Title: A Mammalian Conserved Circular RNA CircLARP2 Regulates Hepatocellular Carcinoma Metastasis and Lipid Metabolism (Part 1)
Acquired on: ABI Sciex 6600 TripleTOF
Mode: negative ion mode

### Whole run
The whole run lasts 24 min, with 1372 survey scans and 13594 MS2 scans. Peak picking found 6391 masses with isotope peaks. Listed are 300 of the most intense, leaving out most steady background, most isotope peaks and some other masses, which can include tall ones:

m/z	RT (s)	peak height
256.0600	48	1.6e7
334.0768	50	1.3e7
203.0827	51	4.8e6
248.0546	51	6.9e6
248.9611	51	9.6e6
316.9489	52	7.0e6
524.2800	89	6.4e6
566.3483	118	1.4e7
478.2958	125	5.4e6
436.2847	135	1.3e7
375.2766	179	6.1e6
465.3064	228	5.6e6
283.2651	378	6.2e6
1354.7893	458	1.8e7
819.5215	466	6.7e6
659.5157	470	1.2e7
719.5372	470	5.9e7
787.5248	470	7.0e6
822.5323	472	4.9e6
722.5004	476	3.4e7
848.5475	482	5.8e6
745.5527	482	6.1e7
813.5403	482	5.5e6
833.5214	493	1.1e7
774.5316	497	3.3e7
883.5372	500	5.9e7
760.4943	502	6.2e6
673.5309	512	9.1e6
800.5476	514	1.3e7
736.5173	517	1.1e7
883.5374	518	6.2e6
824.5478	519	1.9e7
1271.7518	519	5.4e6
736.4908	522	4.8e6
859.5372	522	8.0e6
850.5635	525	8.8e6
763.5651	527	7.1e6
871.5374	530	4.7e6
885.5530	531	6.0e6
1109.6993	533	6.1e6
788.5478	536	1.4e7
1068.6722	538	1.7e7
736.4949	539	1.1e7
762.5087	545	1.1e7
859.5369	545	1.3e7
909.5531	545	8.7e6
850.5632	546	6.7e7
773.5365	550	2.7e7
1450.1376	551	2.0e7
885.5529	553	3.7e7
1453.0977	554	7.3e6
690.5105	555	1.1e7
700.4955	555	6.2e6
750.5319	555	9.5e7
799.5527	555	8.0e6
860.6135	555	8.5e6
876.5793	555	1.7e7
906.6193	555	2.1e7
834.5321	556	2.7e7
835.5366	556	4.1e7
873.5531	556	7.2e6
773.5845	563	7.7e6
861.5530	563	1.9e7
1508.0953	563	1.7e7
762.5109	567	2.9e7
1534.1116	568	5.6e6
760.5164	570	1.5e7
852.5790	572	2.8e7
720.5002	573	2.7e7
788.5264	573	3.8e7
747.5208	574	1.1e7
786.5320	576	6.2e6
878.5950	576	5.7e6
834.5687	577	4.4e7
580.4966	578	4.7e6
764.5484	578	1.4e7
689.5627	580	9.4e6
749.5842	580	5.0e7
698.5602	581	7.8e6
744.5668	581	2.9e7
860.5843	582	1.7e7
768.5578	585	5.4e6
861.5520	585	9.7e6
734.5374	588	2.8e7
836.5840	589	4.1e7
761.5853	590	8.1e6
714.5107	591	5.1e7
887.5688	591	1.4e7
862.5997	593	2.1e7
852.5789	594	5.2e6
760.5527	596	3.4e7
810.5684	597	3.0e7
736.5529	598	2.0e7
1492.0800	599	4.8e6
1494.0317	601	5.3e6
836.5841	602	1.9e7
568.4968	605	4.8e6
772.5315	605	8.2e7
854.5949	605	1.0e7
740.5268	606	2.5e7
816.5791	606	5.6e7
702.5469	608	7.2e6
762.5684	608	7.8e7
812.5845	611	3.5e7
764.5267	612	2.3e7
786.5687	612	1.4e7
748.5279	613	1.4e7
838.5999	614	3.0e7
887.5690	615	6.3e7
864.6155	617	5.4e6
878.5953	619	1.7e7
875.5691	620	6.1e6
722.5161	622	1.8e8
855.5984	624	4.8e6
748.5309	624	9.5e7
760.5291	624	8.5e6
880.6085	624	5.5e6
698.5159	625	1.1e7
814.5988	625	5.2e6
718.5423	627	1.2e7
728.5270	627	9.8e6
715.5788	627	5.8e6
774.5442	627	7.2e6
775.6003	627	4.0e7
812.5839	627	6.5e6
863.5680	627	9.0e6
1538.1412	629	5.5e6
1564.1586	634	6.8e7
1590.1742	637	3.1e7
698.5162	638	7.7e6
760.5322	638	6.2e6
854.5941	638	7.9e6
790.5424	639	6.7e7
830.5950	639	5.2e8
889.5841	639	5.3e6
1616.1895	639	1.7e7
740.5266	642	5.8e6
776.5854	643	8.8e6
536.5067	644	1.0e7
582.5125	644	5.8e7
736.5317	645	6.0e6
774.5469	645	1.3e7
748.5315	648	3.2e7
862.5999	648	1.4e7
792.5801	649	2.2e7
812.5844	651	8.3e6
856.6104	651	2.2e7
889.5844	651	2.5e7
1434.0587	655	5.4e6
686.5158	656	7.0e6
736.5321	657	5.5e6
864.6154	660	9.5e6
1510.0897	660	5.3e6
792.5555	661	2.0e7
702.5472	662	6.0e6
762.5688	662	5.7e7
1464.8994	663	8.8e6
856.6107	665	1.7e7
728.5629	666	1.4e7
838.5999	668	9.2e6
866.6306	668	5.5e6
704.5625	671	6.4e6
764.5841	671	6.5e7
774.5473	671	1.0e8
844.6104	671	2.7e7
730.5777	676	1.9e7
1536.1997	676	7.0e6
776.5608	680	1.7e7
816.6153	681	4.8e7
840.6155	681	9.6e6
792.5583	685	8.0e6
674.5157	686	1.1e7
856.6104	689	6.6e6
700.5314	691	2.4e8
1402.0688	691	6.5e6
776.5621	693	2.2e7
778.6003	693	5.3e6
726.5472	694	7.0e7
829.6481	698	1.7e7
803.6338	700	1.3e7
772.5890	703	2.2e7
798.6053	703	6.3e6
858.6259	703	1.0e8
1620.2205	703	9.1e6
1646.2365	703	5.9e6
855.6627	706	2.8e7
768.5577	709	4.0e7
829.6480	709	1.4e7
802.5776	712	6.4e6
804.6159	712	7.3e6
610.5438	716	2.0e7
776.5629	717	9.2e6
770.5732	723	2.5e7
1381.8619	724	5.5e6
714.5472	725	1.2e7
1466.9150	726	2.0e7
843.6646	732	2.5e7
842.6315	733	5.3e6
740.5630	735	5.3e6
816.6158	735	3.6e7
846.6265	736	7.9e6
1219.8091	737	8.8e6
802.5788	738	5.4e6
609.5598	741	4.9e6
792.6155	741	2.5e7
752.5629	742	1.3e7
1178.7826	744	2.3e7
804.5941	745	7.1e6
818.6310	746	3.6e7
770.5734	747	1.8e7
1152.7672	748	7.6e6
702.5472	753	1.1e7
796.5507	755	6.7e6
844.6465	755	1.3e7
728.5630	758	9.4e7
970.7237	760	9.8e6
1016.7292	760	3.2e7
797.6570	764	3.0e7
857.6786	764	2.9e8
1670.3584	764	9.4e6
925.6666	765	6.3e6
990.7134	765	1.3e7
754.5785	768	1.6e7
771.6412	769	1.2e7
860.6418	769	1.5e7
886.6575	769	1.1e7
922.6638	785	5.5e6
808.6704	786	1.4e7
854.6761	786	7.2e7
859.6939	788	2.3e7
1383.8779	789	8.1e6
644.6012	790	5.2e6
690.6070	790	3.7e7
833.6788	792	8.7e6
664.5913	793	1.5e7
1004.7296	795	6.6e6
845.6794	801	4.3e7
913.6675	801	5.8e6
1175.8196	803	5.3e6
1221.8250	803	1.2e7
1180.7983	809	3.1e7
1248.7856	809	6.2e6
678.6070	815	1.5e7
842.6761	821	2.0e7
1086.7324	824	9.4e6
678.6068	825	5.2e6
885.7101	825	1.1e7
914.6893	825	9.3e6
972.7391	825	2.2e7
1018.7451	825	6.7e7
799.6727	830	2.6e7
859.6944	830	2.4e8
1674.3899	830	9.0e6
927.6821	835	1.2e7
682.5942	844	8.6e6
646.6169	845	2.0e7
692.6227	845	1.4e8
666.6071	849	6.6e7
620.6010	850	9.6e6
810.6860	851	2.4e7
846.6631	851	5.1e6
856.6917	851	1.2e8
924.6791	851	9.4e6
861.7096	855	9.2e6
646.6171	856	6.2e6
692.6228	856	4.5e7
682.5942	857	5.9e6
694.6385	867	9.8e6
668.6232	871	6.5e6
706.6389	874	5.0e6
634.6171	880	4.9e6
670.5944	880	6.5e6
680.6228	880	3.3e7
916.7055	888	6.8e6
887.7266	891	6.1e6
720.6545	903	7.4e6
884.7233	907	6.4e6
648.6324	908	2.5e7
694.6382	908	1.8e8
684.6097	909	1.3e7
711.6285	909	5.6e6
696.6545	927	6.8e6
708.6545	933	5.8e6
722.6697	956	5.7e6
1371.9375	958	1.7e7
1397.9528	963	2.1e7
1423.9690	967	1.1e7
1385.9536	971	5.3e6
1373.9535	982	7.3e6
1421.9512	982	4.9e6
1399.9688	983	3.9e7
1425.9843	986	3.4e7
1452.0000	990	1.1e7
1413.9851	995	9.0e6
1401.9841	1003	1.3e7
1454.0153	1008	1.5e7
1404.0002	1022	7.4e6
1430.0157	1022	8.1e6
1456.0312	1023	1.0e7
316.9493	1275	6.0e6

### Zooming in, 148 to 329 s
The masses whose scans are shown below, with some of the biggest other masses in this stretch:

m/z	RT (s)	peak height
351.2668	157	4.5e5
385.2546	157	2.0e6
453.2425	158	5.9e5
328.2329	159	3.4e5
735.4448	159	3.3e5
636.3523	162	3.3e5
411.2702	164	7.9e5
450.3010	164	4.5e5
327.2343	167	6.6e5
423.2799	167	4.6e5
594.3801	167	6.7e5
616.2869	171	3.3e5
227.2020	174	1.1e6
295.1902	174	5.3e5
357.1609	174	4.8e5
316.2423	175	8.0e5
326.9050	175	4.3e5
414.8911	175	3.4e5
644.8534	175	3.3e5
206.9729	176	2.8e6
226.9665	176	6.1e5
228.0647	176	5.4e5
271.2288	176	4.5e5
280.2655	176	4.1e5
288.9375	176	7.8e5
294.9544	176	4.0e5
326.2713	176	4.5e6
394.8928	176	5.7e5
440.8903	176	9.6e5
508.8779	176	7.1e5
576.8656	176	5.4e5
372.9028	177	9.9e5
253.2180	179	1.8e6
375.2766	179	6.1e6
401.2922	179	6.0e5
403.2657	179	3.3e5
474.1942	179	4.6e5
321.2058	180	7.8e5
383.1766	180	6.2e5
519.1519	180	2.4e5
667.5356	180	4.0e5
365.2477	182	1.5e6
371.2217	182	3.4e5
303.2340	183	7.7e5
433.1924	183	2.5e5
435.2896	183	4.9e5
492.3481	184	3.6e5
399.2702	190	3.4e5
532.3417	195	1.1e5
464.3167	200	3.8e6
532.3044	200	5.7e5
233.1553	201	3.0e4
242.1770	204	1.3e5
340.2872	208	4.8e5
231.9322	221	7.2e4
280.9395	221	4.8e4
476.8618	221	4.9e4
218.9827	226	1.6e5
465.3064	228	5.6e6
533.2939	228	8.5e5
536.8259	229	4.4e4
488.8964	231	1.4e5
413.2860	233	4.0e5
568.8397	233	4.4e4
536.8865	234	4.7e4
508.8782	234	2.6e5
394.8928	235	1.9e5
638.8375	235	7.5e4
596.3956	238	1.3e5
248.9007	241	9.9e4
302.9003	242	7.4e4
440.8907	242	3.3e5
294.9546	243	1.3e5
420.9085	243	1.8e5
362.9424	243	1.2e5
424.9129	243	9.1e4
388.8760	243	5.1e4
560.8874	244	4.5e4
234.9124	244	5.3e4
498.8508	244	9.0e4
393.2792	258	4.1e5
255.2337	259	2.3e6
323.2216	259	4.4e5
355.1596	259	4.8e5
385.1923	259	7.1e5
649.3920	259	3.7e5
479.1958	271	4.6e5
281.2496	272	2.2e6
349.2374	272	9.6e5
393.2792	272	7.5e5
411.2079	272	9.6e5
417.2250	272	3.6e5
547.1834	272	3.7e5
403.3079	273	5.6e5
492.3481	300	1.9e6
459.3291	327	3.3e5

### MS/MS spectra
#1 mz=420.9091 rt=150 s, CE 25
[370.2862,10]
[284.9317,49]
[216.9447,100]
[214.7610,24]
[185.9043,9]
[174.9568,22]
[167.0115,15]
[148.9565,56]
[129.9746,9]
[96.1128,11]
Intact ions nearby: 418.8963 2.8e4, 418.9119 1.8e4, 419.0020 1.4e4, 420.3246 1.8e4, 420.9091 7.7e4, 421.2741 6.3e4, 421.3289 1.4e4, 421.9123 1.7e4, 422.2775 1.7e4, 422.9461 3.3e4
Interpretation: Reads as inorganic or metal-containing ion.

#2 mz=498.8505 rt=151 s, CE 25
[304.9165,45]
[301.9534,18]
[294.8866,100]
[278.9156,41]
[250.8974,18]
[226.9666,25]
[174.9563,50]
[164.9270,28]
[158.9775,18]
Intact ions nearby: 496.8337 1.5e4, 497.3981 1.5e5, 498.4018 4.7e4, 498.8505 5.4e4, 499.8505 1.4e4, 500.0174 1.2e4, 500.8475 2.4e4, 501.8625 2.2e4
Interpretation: Reads as inorganic or metal-containing ion.

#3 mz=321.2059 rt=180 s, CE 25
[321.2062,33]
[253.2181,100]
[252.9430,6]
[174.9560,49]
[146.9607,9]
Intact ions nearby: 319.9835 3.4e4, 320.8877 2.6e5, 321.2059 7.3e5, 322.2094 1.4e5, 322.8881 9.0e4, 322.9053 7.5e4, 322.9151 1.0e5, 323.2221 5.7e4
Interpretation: Best ion formula, uncertain: C17H30NaO4-. This ion alone may not settle the call.
Assigned peaks: m/z 253.2181 C16H29O2- loss of CHNaO2; m/z 321.2062 C17H30NaO4- (precursor)

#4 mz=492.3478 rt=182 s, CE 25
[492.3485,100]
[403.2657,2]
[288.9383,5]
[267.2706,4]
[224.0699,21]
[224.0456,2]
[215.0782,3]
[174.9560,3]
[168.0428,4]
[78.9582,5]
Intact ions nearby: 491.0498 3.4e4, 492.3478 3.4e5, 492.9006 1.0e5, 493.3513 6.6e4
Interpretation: Ion formula C25H51NO6P-; adduct and structure open.
Assigned peaks: m/z 168.0428 C4H11NO4P-; m/z 224.0699 C7H15NO5P-; m/z 267.2706 C18H35O-; m/z 492.3485 C25H51NO6P- (precursor)

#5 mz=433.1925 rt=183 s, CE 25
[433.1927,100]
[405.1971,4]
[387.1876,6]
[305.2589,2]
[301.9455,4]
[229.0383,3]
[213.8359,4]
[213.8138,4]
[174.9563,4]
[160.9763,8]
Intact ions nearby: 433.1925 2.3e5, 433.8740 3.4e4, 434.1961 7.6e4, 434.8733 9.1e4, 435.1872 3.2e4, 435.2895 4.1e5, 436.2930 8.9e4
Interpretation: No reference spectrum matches. Formula: undetermined. Neutral losses: CO to 405.1971, CH2O2 to 387.1876.

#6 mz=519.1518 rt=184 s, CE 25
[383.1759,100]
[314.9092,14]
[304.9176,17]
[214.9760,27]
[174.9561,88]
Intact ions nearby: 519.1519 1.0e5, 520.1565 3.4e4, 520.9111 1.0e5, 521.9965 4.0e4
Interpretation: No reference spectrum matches. Ranked ion formulas (unconfirmed): C19H28N4O11P- 0.09.

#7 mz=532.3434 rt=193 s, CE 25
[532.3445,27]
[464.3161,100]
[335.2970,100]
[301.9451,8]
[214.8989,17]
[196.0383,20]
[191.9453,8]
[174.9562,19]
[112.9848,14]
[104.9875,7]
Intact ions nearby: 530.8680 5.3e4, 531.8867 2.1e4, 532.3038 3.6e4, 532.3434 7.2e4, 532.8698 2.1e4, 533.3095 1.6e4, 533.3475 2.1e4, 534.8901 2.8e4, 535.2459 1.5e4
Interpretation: Fragments are those of a lysophosphatidylethanolamine. Mass fits LPE 22:2, C27H52NO7P, as [M-H]-.
Assigned peaks: m/z 196.0383 C5H11NO5P-; m/z 335.2970 C22H39O2- loss of C5H12NO5P; m/z 464.3161 C23H47NO6P- loss of C4H4O; m/z 532.3445 C27H51NO7P- (precursor)

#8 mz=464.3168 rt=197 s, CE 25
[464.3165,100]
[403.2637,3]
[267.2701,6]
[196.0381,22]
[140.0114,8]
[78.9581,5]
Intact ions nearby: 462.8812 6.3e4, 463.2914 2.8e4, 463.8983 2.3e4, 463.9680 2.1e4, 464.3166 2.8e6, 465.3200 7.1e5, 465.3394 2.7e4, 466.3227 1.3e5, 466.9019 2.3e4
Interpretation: Ion formula C23H47NO6P-; adduct and structure open. Class: Glycerophospholipids.
Assigned peaks: m/z 140.0114 C2H7NO4P-; m/z 196.0381 C5H11NO5P-; m/z 267.2701 C18H35O- loss of C5H12NO5P; m/z 403.2637 C21H40O5P- loss of C2H7NO; m/z 464.3165 C23H47NO6P- (precursor)

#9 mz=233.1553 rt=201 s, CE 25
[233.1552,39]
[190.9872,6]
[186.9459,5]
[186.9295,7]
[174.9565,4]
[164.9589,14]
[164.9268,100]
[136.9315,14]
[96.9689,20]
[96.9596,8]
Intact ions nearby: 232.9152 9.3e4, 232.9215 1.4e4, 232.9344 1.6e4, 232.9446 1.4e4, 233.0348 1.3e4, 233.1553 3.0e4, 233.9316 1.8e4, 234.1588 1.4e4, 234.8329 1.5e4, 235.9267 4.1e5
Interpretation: Reads as inorganic or metal-containing ion. The spectrum may be mixed.

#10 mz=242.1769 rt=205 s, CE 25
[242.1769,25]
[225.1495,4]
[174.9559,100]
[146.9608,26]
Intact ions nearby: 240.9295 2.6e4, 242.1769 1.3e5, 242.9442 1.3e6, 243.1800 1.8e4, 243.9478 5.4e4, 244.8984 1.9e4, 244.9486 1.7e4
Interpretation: Best ion formula, uncertain: C13H24NO3-. The call may need more than this one scan. Some main peaks are unassigned, so the spectrum may be mixed.

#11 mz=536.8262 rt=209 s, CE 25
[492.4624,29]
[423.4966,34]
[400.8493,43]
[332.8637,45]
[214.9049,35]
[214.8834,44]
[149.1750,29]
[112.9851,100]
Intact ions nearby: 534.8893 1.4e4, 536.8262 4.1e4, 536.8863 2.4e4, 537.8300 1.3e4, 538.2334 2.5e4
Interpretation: Reads as inorganic or metal-containing ion.

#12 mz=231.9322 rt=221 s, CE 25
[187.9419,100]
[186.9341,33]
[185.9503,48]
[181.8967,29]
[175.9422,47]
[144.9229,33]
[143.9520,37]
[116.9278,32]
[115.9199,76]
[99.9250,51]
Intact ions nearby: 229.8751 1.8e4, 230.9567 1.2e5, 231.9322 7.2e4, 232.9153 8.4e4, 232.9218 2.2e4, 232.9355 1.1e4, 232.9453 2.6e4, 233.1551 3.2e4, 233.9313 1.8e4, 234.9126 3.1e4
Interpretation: Reads as inorganic or metal-containing ion.

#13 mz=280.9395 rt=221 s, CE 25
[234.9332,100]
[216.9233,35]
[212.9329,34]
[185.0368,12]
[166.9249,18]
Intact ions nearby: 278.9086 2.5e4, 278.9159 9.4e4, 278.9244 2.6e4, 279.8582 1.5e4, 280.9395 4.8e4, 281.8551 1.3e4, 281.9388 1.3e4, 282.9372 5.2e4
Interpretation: Reads as inorganic or metal-containing ion.

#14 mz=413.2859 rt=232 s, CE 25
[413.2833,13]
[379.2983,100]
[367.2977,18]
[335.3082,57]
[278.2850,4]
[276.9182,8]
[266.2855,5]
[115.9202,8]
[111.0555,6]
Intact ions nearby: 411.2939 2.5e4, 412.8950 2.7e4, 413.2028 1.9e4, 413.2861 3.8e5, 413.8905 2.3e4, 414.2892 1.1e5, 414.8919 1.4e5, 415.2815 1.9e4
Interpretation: Likely formula C22H42N2O3S ([M-H]-, ion C22H41N2O3S-). Class: Carboxylic acids and derivatives.
Assigned peaks: m/z 266.2855 C18H36N- loss of C4H5NO3S; m/z 335.3082 C21H39N2O- loss of CH2O2S; m/z 367.2977 C21H39N2O3- loss of CH2S; m/z 379.2983 C22H39N2O3- loss of H2S; m/z 413.2833 C22H41N2O3S- (precursor)

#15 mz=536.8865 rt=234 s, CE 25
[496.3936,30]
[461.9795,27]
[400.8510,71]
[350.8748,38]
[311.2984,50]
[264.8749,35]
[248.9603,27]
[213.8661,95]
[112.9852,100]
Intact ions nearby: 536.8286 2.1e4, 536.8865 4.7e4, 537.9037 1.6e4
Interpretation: Reads as inorganic or metal-containing ion.

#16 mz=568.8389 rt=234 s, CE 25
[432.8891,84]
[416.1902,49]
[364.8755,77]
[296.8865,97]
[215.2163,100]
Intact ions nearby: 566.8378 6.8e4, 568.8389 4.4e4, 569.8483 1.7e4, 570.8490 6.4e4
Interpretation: Reads as inorganic or metal-containing ion.

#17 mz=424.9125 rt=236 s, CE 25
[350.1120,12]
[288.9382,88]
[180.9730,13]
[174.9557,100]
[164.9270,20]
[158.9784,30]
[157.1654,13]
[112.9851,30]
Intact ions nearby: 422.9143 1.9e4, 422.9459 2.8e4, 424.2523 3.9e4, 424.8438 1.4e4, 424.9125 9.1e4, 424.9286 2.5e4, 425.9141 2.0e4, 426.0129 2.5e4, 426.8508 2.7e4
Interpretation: Reads as inorganic or metal-containing ion.

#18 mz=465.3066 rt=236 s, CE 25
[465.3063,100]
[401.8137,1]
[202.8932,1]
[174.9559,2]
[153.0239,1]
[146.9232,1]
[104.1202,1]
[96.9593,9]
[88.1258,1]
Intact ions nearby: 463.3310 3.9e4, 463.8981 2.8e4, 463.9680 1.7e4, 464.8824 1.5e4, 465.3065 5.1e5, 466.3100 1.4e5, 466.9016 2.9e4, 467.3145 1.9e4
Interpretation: Best ion formula, uncertain: C27H45O4S-.

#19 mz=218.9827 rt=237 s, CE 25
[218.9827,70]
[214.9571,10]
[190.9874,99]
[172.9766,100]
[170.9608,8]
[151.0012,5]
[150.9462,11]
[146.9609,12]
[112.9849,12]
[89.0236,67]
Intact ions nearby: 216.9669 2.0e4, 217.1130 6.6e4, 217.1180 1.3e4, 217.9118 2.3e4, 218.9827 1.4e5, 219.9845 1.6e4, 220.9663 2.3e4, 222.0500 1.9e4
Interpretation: Reads as inorganic or metal-containing ion.

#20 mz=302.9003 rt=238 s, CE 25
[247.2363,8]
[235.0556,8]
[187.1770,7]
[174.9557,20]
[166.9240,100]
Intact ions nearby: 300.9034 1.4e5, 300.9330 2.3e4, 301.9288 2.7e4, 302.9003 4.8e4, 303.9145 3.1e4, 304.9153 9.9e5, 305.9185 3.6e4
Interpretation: Reads as inorganic or metal-containing ion.

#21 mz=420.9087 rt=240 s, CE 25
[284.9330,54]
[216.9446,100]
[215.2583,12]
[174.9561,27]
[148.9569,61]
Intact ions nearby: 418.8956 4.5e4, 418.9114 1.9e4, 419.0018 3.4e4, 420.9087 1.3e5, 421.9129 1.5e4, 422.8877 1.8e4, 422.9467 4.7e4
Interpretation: Reads as inorganic or metal-containing ion.

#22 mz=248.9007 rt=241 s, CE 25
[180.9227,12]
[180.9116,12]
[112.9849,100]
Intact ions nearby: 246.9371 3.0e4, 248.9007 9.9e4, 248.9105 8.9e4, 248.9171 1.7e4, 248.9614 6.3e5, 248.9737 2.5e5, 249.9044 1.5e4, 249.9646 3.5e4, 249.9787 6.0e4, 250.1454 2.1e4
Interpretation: Reads as inorganic or metal-containing ion. The spectrum may be mixed.

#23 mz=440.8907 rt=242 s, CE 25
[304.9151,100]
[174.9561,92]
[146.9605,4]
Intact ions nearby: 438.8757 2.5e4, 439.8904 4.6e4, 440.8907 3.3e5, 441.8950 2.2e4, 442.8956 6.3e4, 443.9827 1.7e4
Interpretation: Reads as inorganic or metal-containing ion. This scan alone may not settle the call.

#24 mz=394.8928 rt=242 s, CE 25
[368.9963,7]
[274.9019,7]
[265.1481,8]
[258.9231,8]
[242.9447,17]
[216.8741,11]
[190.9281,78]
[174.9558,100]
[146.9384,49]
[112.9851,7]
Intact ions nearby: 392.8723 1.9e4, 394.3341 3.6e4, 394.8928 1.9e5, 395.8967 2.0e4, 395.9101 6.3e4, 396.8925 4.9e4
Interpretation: Reads as inorganic or metal-containing ion.

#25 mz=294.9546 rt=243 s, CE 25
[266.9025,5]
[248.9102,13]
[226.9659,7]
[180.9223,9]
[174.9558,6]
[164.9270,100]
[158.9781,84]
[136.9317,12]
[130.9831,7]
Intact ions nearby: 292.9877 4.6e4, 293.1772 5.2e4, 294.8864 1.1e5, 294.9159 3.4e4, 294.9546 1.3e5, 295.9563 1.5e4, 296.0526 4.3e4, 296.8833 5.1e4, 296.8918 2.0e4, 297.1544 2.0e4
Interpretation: Reads as inorganic or metal-containing ion. The spectrum may be mixed.

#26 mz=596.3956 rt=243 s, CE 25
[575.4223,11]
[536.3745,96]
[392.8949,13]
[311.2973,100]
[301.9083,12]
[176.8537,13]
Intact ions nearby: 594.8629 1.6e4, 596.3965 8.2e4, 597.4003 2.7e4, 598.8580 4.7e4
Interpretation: Fragments are those of a lysophosphatidylcholine. Mass fits LPC 20:0, C28H58NO7P, as [M+HCOO]-.
Assigned peaks: m/z 311.2973 C20H39O2-; m/z 536.3745 C27H55NO7P- loss of C2H4O2

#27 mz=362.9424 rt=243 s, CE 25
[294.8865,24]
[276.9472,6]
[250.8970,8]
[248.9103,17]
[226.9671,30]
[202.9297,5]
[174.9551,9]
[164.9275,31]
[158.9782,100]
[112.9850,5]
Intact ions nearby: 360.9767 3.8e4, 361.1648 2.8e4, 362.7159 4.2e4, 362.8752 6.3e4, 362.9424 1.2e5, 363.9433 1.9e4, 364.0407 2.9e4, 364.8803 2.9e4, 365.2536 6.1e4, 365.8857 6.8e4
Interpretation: Reads as inorganic or metal-containing ion.

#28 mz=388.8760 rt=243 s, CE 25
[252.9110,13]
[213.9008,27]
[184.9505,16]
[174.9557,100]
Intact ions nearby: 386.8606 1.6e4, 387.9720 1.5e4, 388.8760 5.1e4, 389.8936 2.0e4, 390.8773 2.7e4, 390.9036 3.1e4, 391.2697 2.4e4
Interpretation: Reads as inorganic or metal-containing ion.

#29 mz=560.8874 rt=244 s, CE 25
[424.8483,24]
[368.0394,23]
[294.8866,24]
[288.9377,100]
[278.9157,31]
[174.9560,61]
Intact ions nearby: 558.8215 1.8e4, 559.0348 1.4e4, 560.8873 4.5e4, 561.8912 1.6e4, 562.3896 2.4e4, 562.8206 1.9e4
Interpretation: Reads as inorganic or metal-containing ion.

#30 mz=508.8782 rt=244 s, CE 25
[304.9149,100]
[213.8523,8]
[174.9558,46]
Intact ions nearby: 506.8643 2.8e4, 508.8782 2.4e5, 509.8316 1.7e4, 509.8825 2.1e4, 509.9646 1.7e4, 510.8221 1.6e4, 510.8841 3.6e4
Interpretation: Reads as inorganic or metal-containing ion.

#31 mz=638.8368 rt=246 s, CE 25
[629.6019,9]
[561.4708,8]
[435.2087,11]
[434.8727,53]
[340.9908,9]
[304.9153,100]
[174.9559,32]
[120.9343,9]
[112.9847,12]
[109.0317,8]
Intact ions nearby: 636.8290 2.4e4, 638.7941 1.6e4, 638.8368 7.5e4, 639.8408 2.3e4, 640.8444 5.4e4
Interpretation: Reads as inorganic or metal-containing ion.

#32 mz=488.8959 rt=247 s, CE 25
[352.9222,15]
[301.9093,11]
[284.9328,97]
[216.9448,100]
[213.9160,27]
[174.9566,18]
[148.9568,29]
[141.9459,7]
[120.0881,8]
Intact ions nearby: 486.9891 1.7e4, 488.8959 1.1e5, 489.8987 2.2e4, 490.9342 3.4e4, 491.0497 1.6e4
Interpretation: Reads as inorganic or metal-containing ion.

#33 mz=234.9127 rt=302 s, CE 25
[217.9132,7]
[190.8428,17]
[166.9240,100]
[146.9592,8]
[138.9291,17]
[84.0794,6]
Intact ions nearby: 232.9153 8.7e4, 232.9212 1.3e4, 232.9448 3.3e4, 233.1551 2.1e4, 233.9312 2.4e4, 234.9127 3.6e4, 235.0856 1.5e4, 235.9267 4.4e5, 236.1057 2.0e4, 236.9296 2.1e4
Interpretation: Reads as inorganic or metal-containing ion.

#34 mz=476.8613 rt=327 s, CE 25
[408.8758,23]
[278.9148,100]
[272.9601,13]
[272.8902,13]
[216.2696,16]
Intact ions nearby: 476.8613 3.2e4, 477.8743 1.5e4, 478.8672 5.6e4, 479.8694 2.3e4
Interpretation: Reads as inorganic or metal-containing ion.

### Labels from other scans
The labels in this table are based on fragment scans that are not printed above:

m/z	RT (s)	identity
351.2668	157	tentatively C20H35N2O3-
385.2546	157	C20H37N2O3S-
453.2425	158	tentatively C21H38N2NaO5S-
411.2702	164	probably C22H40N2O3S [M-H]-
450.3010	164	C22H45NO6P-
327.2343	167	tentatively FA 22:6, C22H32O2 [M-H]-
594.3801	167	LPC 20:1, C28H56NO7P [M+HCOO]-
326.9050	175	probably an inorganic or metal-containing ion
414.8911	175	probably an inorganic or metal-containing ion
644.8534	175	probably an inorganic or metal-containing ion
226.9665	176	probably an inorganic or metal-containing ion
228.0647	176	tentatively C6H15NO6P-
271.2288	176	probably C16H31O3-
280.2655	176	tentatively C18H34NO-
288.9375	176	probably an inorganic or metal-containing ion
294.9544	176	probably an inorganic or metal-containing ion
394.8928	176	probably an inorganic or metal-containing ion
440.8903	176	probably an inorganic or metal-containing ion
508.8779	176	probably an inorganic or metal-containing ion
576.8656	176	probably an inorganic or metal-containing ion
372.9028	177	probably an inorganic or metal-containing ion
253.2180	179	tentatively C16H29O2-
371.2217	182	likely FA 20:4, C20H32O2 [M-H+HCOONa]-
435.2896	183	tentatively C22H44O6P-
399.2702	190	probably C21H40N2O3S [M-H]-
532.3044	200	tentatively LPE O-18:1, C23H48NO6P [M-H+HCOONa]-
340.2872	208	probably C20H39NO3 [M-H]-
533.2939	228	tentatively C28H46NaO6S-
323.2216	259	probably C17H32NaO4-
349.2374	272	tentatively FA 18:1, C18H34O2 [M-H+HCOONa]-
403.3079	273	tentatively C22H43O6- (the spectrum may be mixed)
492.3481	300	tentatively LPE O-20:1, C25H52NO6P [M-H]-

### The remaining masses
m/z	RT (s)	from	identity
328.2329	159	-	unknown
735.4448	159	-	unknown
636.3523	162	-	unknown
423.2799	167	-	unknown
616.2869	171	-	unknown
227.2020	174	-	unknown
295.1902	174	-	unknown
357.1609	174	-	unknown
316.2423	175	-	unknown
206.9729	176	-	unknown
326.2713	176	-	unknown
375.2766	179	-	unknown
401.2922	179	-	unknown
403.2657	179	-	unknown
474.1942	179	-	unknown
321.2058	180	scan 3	tentatively C17H30NaO4-
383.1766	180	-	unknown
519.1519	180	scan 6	unknown
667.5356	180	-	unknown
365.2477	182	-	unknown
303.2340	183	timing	probably [M-H]- of the molecule that gives 371.2217 (likely FA 20:4)
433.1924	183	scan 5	unknown
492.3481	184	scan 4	C25H51NO6P-
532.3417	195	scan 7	LPE 22:2, C27H52NO7P [M-H]-
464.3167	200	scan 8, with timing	probably [M-H]- of the molecule that gives 532.3044 (tentatively LPE O-18:1)
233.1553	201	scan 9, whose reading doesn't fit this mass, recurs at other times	unknown (perhaps background, or a peak's tail)
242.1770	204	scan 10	tentatively C13H24NO3- (the spectrum may be mixed)
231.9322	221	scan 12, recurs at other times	probably an inorganic or metal-containing ion (perhaps background, or a peak's tail)
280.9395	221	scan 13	probably an inorganic or metal-containing ion
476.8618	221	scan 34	probably an inorganic or metal-containing ion
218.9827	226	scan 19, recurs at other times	probably an inorganic or metal-containing ion (perhaps background, or a peak's tail)
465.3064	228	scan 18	tentatively C27H45O4S-
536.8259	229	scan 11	probably an inorganic or metal-containing ion
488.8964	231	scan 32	probably an inorganic or metal-containing ion
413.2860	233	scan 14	probably C22H42N2O3S [M-H]-
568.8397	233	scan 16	probably an inorganic or metal-containing ion
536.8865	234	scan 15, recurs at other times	probably an inorganic or metal-containing ion (perhaps background, or a peak's tail)
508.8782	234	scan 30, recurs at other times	probably an inorganic or metal-containing ion (perhaps background, or a peak's tail)
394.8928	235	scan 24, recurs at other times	probably an inorganic or metal-containing ion (perhaps background, or a peak's tail)
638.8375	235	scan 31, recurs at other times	probably an inorganic or metal-containing ion (perhaps background, or a peak's tail)
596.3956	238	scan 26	LPC 20:0, C28H58NO7P [M+HCOO]-
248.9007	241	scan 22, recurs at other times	probably an inorganic or metal-containing ion (perhaps background, or a peak's tail)
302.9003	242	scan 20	probably an inorganic or metal-containing ion
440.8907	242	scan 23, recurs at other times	probably an inorganic or metal-containing ion (perhaps background, or a peak's tail)
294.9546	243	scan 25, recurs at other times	probably an inorganic or metal-containing ion (perhaps background, or a peak's tail)
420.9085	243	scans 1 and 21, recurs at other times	probably an inorganic or metal-containing ion (perhaps background, or a peak's tail)
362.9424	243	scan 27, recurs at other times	probably an inorganic or metal-containing ion (perhaps background, or a peak's tail)
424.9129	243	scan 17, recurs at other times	probably an inorganic or metal-containing ion (perhaps background, or a peak's tail)
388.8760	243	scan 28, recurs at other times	probably an inorganic or metal-containing ion (perhaps background, or a peak's tail)
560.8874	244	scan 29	probably an inorganic or metal-containing ion
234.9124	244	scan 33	probably an inorganic or metal-containing ion
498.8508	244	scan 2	probably an inorganic or metal-containing ion
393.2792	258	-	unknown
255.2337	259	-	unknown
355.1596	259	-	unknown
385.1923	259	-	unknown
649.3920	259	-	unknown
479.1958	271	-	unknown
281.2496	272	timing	probably [M-H]- of the molecule that gives 349.2374 (tentatively FA 18:1)
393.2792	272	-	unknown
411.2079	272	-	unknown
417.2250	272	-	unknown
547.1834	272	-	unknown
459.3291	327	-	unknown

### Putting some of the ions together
- At 182 s, 2 masses probably come from one molecule, likely FA 20:4 (C20H32O2): 371.2217 [M-H+HCOONa]- and 303.2340 [M-H]-.
- At 200 s, 2 masses probably come from one molecule, tentatively LPE O-18:1 (C23H48NO6P): 532.3044 [M-H+HCOONa]- and 464.3167 [M-H]-.
- At 272 s, 2 masses probably come from one molecule, tentatively FA 18:1 (C18H34O2): 349.2374 [M-H+HCOONa]- and 281.2496 [M-H]-.